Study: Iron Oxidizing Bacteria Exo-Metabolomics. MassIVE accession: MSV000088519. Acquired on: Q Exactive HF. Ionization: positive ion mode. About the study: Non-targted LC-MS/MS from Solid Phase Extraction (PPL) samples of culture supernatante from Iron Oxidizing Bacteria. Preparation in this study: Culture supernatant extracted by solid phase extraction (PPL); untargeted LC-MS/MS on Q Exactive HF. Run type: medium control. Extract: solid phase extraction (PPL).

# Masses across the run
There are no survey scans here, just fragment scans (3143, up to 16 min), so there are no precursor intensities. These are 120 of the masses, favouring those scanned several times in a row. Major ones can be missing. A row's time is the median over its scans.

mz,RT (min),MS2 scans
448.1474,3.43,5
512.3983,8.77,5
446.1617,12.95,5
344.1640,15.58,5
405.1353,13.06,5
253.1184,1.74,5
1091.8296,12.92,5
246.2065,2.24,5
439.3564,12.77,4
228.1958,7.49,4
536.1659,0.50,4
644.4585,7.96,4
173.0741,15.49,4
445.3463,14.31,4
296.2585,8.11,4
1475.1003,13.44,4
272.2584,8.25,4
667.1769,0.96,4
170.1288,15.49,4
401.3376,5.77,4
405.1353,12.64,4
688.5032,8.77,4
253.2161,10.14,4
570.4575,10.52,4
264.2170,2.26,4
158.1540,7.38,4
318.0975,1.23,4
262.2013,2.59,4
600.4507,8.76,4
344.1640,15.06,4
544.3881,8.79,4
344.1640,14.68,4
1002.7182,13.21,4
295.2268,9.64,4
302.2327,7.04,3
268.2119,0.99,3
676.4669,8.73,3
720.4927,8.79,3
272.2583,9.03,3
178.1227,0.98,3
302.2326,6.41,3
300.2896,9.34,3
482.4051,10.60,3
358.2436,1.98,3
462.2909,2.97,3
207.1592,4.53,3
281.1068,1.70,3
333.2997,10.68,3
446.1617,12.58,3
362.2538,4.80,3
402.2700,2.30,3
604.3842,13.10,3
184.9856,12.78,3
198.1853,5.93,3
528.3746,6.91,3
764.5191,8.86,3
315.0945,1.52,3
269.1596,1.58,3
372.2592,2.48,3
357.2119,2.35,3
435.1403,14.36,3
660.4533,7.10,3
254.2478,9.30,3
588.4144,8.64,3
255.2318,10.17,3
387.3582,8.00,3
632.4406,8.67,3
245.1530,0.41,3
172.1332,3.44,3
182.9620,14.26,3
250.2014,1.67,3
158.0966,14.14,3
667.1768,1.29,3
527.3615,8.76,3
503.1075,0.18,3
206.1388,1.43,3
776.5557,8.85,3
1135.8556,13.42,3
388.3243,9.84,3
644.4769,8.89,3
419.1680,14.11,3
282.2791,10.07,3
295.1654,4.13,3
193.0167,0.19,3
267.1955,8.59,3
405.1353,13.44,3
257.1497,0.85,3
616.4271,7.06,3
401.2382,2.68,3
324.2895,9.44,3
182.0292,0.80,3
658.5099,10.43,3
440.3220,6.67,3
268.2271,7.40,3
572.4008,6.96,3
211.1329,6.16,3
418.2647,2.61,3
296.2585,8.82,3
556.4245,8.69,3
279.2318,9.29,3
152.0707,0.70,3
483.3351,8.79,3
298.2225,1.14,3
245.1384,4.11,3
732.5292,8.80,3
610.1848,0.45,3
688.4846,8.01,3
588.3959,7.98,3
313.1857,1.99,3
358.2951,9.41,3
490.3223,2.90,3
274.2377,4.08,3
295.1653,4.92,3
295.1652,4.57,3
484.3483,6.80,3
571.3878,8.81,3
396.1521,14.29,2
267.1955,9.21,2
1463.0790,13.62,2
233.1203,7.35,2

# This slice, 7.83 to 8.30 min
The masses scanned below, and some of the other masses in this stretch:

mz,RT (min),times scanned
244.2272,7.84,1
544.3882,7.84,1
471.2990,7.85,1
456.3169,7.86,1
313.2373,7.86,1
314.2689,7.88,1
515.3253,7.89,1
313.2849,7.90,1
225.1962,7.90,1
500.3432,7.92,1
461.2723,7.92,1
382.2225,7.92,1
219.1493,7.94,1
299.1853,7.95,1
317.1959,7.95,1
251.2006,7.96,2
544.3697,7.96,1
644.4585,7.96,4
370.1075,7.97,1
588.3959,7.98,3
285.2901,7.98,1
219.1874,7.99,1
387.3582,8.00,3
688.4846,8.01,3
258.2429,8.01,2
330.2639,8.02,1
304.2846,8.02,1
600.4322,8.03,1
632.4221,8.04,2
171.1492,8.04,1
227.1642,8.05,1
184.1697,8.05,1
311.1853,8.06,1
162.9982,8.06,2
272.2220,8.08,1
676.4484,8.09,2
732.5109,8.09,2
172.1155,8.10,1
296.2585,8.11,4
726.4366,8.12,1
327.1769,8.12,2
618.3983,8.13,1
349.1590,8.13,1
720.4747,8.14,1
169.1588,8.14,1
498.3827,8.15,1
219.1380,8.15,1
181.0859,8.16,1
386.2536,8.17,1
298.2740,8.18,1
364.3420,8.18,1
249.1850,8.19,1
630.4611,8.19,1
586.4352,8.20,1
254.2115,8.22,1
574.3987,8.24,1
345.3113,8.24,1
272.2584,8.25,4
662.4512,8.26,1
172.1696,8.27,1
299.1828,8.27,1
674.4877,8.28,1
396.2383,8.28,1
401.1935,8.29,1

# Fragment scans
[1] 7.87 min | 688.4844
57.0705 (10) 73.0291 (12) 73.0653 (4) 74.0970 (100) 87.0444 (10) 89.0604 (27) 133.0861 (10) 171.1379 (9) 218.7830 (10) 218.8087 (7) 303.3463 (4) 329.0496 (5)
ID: Tentative formulas, best first: C33H70NO13+ 0.69. Under C33H70NO13+: peaks explained: 171.1379 C10H19O2+, 133.0861 C6H13O3+, 89.0604 C4H9O2+, 87.0444 C4H7O2+, 73.0653 C4H9O+, 73.0291 C3H5O2+, 57.0705 C4H9+. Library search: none.

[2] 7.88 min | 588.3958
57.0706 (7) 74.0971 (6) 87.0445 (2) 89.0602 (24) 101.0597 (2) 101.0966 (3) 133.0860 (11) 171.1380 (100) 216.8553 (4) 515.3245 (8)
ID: Ion C27H58NO12+, likely [M+NH4]+ of C27H54O12; structure open. Estimated probability 0.98. Class: Glycerolipids.
Structure candidates for C27H54O12 [M+NH4]+, most likely first:
  CCCCCCCC(=O)OCCOCCOCCOCCOCC(O)COCCOCCOCCOCCO: 0.48
  CCCCCCCC(=O)OCCOCCOCCOCCOCCOCCOCCOCCOCC(O)CO: 0.08
  other: 0.44
Peaks:
  171.1380 C10H19O2+
  133.0860 C6H13O3+
  89.0602 C4H9O2+
  57.0706 C4H9+

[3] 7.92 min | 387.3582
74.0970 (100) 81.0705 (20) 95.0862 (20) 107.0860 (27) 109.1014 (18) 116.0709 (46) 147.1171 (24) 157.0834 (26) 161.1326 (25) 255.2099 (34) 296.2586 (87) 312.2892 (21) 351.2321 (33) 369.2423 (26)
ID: Small ions: 147.1171 C11H15+, 116.0709 C5H10NO2+, 109.1014 C8H13+, 107.0860 C8H11+, 95.0862 C7H11+, 81.0705 C6H9+, 74.0970 C4H12N+. Tentative formulas, best first: C22H47N2O3+ 0.27. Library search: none.

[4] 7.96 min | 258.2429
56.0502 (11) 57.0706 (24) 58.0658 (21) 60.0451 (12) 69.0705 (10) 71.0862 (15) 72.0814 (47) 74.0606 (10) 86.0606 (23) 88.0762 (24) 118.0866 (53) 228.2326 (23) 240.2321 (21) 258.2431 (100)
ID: Ion formula C15H32NO2+; adduct and structure open. Estimated probability 0.98.
Peaks:
  258.2431 C15H32NO2+ precursor
  240.2321 C15H30NO+ (loss of H2O)
  228.2326 C14H30NO+ (loss of CH2O)
  118.0866 C5H12NO2+
  88.0762 C4H10NO+
  86.0606 C4H8NO+
  74.0606 C3H8NO+
  72.0814 C4H10N+
  71.0862 C5H11+
  69.0705 C5H9+
  60.0451 C2H6NO+
  58.0658 C3H8N+
  57.0706 C4H9+
  56.0502 C3H6N+

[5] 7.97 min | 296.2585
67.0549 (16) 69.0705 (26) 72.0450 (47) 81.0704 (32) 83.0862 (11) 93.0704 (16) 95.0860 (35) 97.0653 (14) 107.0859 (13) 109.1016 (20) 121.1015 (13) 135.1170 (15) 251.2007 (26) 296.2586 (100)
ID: Ion formula C18H34NO2+; adduct and structure open. Estimated probability 0.99.
Peaks:
  296.2586 C18H34NO2+ precursor
  251.2007 C16H27O2+ (loss of C2H7N)
  135.1170 C10H15+
  121.1015 C9H13+
  109.1016 C8H13+
  107.0859 C8H11+
  97.0653 C6H9O+
  95.0860 C7H11+
  93.0704 C7H9+
  83.0862 C6H11+
  81.0704 C6H9+
  72.0450 C3H6NO+
  69.0705 C5H9+
  67.0549 C5H7+

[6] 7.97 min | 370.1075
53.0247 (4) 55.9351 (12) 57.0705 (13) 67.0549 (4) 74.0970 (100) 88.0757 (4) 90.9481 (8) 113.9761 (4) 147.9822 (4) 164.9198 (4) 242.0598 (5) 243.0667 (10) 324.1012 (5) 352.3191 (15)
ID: Small ions: 74.0970 C4H12N+, 57.0705 C4H9+. Tentative formulas, best first: C23H16NO4+ 0.74; C15H20N3O6S+ 0.10. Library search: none.

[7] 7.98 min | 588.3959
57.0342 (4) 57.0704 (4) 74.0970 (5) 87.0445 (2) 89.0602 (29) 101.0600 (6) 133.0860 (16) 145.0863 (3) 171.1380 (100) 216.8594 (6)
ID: Ion C27H58NO12+, likely [M+NH4]+ of C27H54O12; structure open. Estimated probability 0.99. Class: Glycerolipids.
Structure candidates for C27H54O12 [M+NH4]+, most likely first:
  CCCCCCCC(=O)OCCOCCOCCOCCOCC(O)COCCOCCOCCOCCO: 0.48
  CCCCCCCC(=O)OCCOCCOCCOCCOCCOCCOCCOCCOCC(O)CO: 0.08
  other: 0.44
Peaks:
  171.1380 C10H19O2+
  133.0860 C6H13O3+
  101.0600 C5H9O2+
  89.0602 C4H9O2+
  57.0342 C3H5O+

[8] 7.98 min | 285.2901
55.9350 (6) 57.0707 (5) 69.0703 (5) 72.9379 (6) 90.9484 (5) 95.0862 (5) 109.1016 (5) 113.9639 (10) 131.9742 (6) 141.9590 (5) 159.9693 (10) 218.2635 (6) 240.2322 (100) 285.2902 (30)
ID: Ion C17H37N2O+, likely [M+H]+ of C17H36N2O; structure open. Estimated probability 0.95.
Structure candidates for C17H36N2O [M+H]+, most likely first:
  N-[3-(Dimethylamino)propyl]dodecanamide, CCCCCCCCCCCC(=O)NCCCN(C)C: 0.15
  N-[2-(dimethylamino)ethyl]tridecanamide, CCCCCCCCCCCCC(=O)NCCN(C)C: 0.08
  N-[3-(ethylamino)propyl]dodecanamide, CCCCCCCCCCCC(=O)NCCCNCC: 0.03
  other: 0.74
Peaks:
  285.2902 C17H37N2O+ precursor
  240.2322 C15H30NO+ (loss of C2H7N)
  109.1016 C8H13+
  95.0862 C7H11+
  69.0703 C5H9+
  57.0707 C4H9+

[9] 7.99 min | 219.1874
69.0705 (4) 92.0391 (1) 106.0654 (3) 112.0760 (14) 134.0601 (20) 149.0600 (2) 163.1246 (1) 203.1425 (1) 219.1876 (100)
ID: Small ions: 106.0654 C7H8N+, 69.0705 C5H9+. No confident formula. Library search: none.

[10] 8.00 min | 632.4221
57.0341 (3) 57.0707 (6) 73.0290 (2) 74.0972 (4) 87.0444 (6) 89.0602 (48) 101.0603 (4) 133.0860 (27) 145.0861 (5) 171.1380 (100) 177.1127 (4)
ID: Ion C29H62NO13+, likely [M+NH4]+ of C29H58O13; structure open. Estimated probability 0.98. Class: Glycerolipids.
Structure candidates for C29H58O13 [M+NH4]+, most likely first:
  CCCCCCCC(=O)OCCOCCOCCOCCOCCOCC(O)COCCOCCOCCOCCO (in silico): 0.09
  CCCCCCCC(=O)OCCOCCOCCOCCOCCOCCOCCOCCOCCOCC(O)CO (in silico): 0.06
  other: 0.85
Peaks:
  171.1380 C10H19O2+
  145.0861 C7H13O3+
  133.0860 C6H13O3+
  101.0603 C5H9O2+
  89.0602 C4H9O2+
  87.0444 C4H7O2+
  57.0707 C4H9+

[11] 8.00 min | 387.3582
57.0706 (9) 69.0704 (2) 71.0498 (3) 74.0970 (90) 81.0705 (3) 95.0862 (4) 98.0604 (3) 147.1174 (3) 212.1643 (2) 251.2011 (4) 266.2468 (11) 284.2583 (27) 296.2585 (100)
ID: Tentative composition C22H47N2O3+.

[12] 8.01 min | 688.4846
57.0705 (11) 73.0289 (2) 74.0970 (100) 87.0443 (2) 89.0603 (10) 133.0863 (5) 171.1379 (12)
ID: Tentative formulas, best first: C33H70NO13+ 0.61. Under C33H70NO13+: assigned ions: 171.1379 C10H19O2+, 133.0863 C6H13O3+, 89.0603 C4H9O2+, 57.0705 C4H9+. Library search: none.

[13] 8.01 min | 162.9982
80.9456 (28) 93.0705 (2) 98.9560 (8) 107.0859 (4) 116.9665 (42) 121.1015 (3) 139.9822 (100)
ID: Reads as inorganic or metal-containing ion. Estimated probability 0.80.

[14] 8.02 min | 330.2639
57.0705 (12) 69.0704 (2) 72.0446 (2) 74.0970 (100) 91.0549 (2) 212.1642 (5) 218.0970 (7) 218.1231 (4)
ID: Ion formula C18H36NO4+; adduct and structure open. Estimated probability 0.98.
Peaks:
  74.0970 C4H12N+
  57.0705 C4H9+

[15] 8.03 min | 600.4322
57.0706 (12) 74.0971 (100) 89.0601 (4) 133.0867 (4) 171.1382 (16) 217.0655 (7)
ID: Tentative composition C29H62NO11+. The call may need more than this one scan. Estimated probability 0.67.
Peaks:
  171.1382 C10H19O2+
  133.0867 C6H13O3+
  89.0601 C4H9O2+
  57.0706 C4H9+

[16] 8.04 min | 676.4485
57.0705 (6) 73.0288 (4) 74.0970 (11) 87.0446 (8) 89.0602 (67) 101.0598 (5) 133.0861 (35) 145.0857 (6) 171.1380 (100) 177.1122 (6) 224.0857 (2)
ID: Ion C31H66NO14+, likely [M+NH4]+ of C31H62O14; structure open. Estimated probability 0.98. Class: Glycerolipids.
Structure candidates for C31H62O14 [M+NH4]+, most likely first:
  CCCCCCCC(=O)OCCOCCOCCOCCOCCOCCOCC(O)COCCOCCOCCOCCO (in silico): 0.11
  CCCCCCCC(=O)OCCOCCOCCOCCOCCOCCOCCOCCOCCOCCOCC(O)CO (in silico): 0.04
  CCCCCCCC(=O)OCCOCCOCCOCCOCCOCCOCCOCC(O)COCCOCCOCCO (in silico): 0.03
  other: 0.82
Peaks:
  177.1122 C8H17O4+
  171.1380 C10H19O2+
  145.0857 C7H13O3+
  133.0861 C6H13O3+
  101.0598 C5H9O2+
  89.0602 C4H9O2+
  87.0446 C4H7O2+
  73.0288 C3H5O2+
  57.0705 C4H9+

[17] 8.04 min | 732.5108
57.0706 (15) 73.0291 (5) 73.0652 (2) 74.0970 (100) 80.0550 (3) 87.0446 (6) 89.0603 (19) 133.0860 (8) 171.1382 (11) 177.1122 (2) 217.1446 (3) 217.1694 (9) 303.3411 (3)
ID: Tentative formulas, best first: C35H74NO14+ 0.61. Under C35H74NO14+: peaks explained: 171.1382 C10H19O2+, 133.0860 C6H13O3+, 89.0603 C4H9O2+, 87.0446 C4H7O2+, 73.0291 C3H5O2+, 57.0706 C4H9+. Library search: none.

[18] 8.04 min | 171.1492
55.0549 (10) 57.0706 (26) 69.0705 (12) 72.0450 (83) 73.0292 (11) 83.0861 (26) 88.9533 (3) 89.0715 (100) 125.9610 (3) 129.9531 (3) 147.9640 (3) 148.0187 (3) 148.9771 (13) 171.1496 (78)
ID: Ion C9H19N2O+, likely [M+H]+ of C9H18N2O; structure open. Estimated probability 0.91.
Structure candidates for C9H18N2O [M+H]+, most likely first:
  3-Cyclohexyl-1,1-dimethylurea, CN(C)C(=O)NC1CCCCC1: 0.49
  other: 0.51
Peaks:
  171.1496 C9H19N2O+ precursor
  89.0715 C3H9N2O+ (loss of C6H10)
  83.0861 C6H11+ (loss of C3H8N2O)
  72.0450 C3H6NO+ (loss of C6H13N)
  69.0705 C5H9+
  57.0706 C4H9+
  55.0549 C4H7+

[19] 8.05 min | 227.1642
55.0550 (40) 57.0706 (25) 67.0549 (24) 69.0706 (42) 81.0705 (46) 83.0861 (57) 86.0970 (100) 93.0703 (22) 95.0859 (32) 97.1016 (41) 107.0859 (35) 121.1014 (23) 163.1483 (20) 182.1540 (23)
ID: Losses from the precursor: CH2O2 + H2O to 163.1483. Small ions: 163.1483 C12H19+, 121.1014 C9H13+, 107.0859 C8H11+, 97.1016 C7H13+, 95.0859 C7H11+, 93.0703 C7H9+, 83.0861 C6H11+, 81.0705 C6H9+. No confident formula. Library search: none.

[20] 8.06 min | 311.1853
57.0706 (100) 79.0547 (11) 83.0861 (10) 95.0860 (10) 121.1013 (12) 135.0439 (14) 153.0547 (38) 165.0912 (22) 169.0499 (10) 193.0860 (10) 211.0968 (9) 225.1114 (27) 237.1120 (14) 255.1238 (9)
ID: Ion C17H27O5+, likely [M+H]+ of C17H26O5; structure open. Estimated probability 0.82.
Peaks:
  255.1238 C13H19O5+ (loss of C4H8)
  237.1120 C13H17O4+ (loss of C4H10O)
  211.0968 C11H15O4+
  193.0860 C11H13O3+
  169.0499 C8H9O4+
  165.0912 C10H13O2+
  153.0547 C8H9O3+
  135.0439 C8H7O2+
  121.1013 C9H13+
  95.0860 C7H11+
  83.0861 C6H11+
  79.0547 C6H7+
  57.0706 C4H9+

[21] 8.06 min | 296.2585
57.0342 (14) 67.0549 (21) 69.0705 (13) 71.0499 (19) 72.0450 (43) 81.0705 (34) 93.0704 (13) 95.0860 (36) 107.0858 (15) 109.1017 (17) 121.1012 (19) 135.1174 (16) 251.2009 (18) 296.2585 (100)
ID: Ion formula C18H34NO2+; adduct and structure open. Estimated probability 0.99.
Peaks:
  296.2585 C18H34NO2+ precursor
  251.2009 C16H27O2+ (loss of C2H7N)
  135.1174 C10H15+
  121.1012 C9H13+
  109.1017 C8H13+
  107.0858 C8H11+
  95.0860 C7H11+
  93.0704 C7H9+
  81.0705 C6H9+
  72.0450 C3H6NO+
  71.0499 C4H7O+
  69.0705 C5H9+
  67.0549 C5H7+
  57.0342 C3H5O+

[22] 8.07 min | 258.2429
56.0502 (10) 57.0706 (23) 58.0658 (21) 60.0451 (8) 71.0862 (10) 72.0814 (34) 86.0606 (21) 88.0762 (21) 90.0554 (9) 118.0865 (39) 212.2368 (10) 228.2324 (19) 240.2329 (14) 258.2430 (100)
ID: Ion formula C15H32NO2+; adduct and structure open. Estimated probability 0.98.
Peaks:
  258.2430 C15H32NO2+ precursor
  240.2329 C15H30NO+ (loss of H2O)
  228.2324 C14H30NO+ (loss of CH2O)
  118.0865 C5H12NO2+
  90.0554 C3H8NO2+
  88.0762 C4H10NO+
  86.0606 C4H8NO+
  72.0814 C4H10N+
  71.0862 C5H11+
  60.0451 C2H6NO+
  58.0658 C3H8N+
  57.0706 C4H9+
  56.0502 C3H6N+

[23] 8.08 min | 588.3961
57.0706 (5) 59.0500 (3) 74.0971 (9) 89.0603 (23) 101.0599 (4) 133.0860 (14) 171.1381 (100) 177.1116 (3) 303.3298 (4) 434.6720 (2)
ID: Ion C27H58NO12+, likely [M+NH4]+ of C27H54O12; structure open. Estimated probability 0.98. Class: Glycerolipids.
Structure candidates for C27H54O12 [M+NH4]+, most likely first:
  CCCCCCCC(=O)OCCOCCOCCOCCOCC(O)COCCOCCOCCOCCO: 0.48
  CCCCCCCC(=O)OCCOCCOCCOCCOCCOCCOCCOCCOCC(O)CO: 0.08
  other: 0.44
Peaks:
  171.1381 C10H19O2+
  133.0860 C6H13O3+
  89.0603 C4H9O2+
  57.0706 C4H9+

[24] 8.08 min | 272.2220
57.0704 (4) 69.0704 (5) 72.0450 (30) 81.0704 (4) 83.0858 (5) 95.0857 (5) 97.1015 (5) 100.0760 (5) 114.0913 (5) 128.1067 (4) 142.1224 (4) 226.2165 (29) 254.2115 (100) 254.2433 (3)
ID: Ion C15H30NO3+, likely [M+H]+ of C15H29NO3; structure open. Estimated probability 0.89.
Structure candidates for C15H29NO3 [M+H]+, most likely first:
  CN(C)C(=O)CCCCCCCCCCCC(=O)O (in silico): 0.13
  N-Dodecanoyl-N-methylglycine, CCCCCCCCCCCC(=O)N(C)CC(=O)O: 0.07
  other: 0.80
Peaks:
  254.2115 C15H28NO2+ (loss of H2O)
  226.2165 C14H28NO+ (loss of CH2O2)
  142.1224 C8H16NO+
  128.1067 C7H14NO+
  114.0913 C6H12NO+
  100.0760 C5H10NO+
  97.1015 C7H13+
  95.0857 C7H11+
  83.0858 C6H11+
  72.0450 C3H6NO+
  69.0704 C5H9+

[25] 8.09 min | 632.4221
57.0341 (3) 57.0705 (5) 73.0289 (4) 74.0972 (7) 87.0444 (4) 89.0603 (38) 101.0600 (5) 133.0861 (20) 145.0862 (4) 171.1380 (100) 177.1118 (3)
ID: Ion C29H62NO13+, likely [M+NH4]+ of C29H58O13; structure open. Estimated probability 0.98.
Structure candidates for C29H58O13 [M+NH4]+, most likely first:
  CCCCCCCC(=O)OCCOCCOCCOCCOCCOCC(O)COCCOCCOCCOCCO (in silico): 0.09
  CCCCCCCC(=O)OCCOCCOCCOCCOCCOCCOCCOCCOCCOCC(O)CO (in silico): 0.06
  other: 0.85
Peaks:
  171.1380 C10H19O2+
  145.0862 C7H13O3+
  133.0861 C6H13O3+
  101.0600 C5H9O2+
  89.0603 C4H9O2+
  87.0444 C4H7O2+
  73.0289 C3H5O2+
  57.0705 C4H9+

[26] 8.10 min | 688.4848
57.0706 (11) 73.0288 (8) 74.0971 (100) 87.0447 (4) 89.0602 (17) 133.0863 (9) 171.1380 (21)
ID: Small ions: 133.0863 C6H13O3+, 89.0602 C4H9O2+, 74.0971 C4H12N+, 73.0288 C3H5O2+. Often a marker: 89.0602 (polyethylene glycol unit); isomers are possible. Tentative formulas, best first: C33H70NO13+ 0.37. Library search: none.

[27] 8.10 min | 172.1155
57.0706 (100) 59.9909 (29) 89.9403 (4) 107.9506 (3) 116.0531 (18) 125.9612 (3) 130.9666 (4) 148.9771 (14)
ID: Ion formula C9H18NS+; adduct and structure open. Estimated probability 1.00.
Peaks:
  116.0531 C5H10NS+ (loss of C4H8)
  59.9909 CH2NS+
  57.0706 C4H9+

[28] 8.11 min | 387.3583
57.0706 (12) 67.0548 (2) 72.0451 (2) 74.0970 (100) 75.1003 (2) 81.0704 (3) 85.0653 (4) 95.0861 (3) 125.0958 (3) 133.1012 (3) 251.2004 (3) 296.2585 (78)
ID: Tentative composition C22H47N2O3+. Estimated probability 0.61.
Peaks:
  74.0970 C4H12N+
  57.0706 C4H9+

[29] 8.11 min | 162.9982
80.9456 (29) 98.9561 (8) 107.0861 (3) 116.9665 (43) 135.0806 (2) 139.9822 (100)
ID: Reads as inorganic or metal-containing ion. Estimated probability 0.80.

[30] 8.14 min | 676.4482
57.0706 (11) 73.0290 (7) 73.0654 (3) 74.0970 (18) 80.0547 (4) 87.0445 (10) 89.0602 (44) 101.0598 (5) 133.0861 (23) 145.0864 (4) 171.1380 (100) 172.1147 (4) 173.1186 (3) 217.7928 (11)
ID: Ion C31H66NO14+, likely [M+NH4]+ of C31H62O14; structure open. Estimated probability 0.95.
Structure candidates for C31H62O14 [M+NH4]+, most likely first:
  CCCCCCCC(=O)OCCOCCOCCOCCOCCOCCOCC(O)COCCOCCOCCOCCO (in silico): 0.11
  CCCCCCCC(=O)OCCOCCOCCOCCOCCOCCOCCOCCOCCOCCOCC(O)CO (in silico): 0.04
  CCCCCCCC(=O)OCCOCCOCCOCCOCCOCCOCCOCC(O)COCCOCCOCCO (in silico): 0.03
  other: 0.82
Peaks:
  171.1380 C10H19O2+
  133.0861 C6H13O3+
  101.0598 C5H9O2+
  89.0602 C4H9O2+
  87.0445 C4H7O2+
  73.0290 C3H5O2+
  57.0706 C4H9+

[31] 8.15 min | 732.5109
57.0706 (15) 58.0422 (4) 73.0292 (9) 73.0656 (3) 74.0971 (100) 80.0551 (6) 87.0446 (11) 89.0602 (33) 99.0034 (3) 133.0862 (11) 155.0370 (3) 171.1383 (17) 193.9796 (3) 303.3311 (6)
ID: Tentative formulas, best first: C35H74NO14+ 0.50. Under C35H74NO14+: fragments: 171.1383 C10H19O2+, 133.0862 C6H13O3+, 89.0602 C4H9O2+, 87.0446 C4H7O2+, 73.0292 C3H5O2+, 57.0706 C4H9+. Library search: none.

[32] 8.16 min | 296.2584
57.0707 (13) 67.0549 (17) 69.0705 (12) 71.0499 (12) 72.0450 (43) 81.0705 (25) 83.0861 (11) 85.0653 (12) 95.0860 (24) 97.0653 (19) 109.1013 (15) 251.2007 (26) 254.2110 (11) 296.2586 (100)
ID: Ion formula C18H34NO2+; adduct and structure open. Estimated probability 0.99.
Peaks:
  296.2586 C18H34NO2+ precursor
  251.2007 C16H27O2+ (loss of C2H7N)
  109.1013 C8H13+
  97.0653 C6H9O+
  95.0860 C7H11+
  85.0653 C5H9O+
  83.0861 C6H11+
  81.0705 C6H9+
  72.0450 C3H6NO+
  71.0499 C4H7O+
  69.0705 C5H9+
  67.0549 C5H7+
  57.0707 C4H9+

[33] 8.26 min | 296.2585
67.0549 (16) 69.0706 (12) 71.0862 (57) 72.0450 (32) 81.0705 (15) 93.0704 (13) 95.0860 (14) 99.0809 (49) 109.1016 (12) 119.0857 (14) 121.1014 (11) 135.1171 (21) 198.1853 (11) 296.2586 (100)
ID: Tentative composition C18H34NO2+. This scan alone may not settle the call. Estimated probability 0.90.
Peaks:
  296.2586 C18H34NO2+ precursor
  198.1853 C12H24NO+ (loss of C6H10O)
  135.1171 C10H15+
  121.1014 C9H13+
  119.0857 C9H11+
  109.1016 C8H13+
  99.0809 C6H11O+
  95.0860 C7H11+
  93.0704 C7H9+
  81.0705 C6H9+
  72.0450 C3H6NO+
  71.0862 C5H11+
  69.0706 C5H9+
  67.0549 C5H7+

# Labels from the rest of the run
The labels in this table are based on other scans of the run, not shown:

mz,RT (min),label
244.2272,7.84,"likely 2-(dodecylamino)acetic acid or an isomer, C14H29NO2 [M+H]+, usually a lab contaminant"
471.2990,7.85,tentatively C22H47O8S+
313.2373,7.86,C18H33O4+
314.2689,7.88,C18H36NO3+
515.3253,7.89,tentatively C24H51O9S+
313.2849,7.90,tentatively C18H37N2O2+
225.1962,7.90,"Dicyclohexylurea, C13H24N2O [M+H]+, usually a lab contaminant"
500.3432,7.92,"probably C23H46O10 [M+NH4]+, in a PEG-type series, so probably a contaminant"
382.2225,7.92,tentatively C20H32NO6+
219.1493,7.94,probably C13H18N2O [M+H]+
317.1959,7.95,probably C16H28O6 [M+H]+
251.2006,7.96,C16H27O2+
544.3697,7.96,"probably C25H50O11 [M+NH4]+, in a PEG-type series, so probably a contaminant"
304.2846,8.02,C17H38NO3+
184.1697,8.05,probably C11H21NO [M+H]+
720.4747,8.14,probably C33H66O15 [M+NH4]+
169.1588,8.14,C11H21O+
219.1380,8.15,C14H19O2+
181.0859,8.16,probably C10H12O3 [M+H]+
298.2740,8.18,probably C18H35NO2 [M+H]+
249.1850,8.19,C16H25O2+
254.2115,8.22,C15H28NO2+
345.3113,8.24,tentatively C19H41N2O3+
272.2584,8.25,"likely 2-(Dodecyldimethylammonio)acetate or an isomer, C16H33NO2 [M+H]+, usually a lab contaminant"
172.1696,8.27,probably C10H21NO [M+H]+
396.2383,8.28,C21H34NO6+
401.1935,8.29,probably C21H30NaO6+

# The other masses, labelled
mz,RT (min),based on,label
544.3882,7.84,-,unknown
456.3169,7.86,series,"likely an ethoxylated polymer, in a series 44.026 Da apart in neutral mass"
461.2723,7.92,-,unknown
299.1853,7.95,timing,probably [M+H-H2O]+ of the molecule that gives 317.1959 (C16H28O6)
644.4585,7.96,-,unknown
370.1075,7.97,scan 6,unknown
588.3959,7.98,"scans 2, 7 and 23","probably C27H54O12 [M+NH4]+, in a PEG-type series, so probably a contaminant"
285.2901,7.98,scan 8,probably C17H36N2O [M+H]+
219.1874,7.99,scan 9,unknown
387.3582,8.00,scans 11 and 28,tentatively C22H47N2O3+
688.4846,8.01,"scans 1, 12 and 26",unknown
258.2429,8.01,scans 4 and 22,C15H32NO2+
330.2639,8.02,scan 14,C18H36NO4+
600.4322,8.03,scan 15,tentatively C29H62NO11+
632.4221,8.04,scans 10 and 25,"probably C29H58O13 [M+NH4]+, in a PEG-type series, so probably a contaminant"
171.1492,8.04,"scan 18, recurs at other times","probably C9H18N2O [M+H]+ (perhaps background, or a peak's tail)"
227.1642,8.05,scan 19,unknown
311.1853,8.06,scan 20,probably C17H26O5 [M+H]+
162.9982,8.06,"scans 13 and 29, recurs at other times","probably an inorganic or metal-containing ion (perhaps background, or a peak's tail)"
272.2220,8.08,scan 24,probably C15H29NO3 [M+H]+
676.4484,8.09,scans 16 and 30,"probably C31H62O14 [M+NH4]+, in a PEG-type series, so probably a contaminant"
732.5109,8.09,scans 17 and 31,unknown
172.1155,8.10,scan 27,C9H18NS+
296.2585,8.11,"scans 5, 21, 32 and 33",C18H34NO2+
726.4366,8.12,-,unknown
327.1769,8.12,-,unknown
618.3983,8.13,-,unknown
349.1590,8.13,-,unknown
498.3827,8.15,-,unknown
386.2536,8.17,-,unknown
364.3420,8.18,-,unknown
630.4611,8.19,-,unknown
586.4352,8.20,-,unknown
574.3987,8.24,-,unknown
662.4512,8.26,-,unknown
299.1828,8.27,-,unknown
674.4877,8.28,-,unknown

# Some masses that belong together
- At 7.95 min, 2 masses probably come from one molecule, C16H28O6: 317.1959 [M+H]+ and 299.1853 [M+H-H2O]+.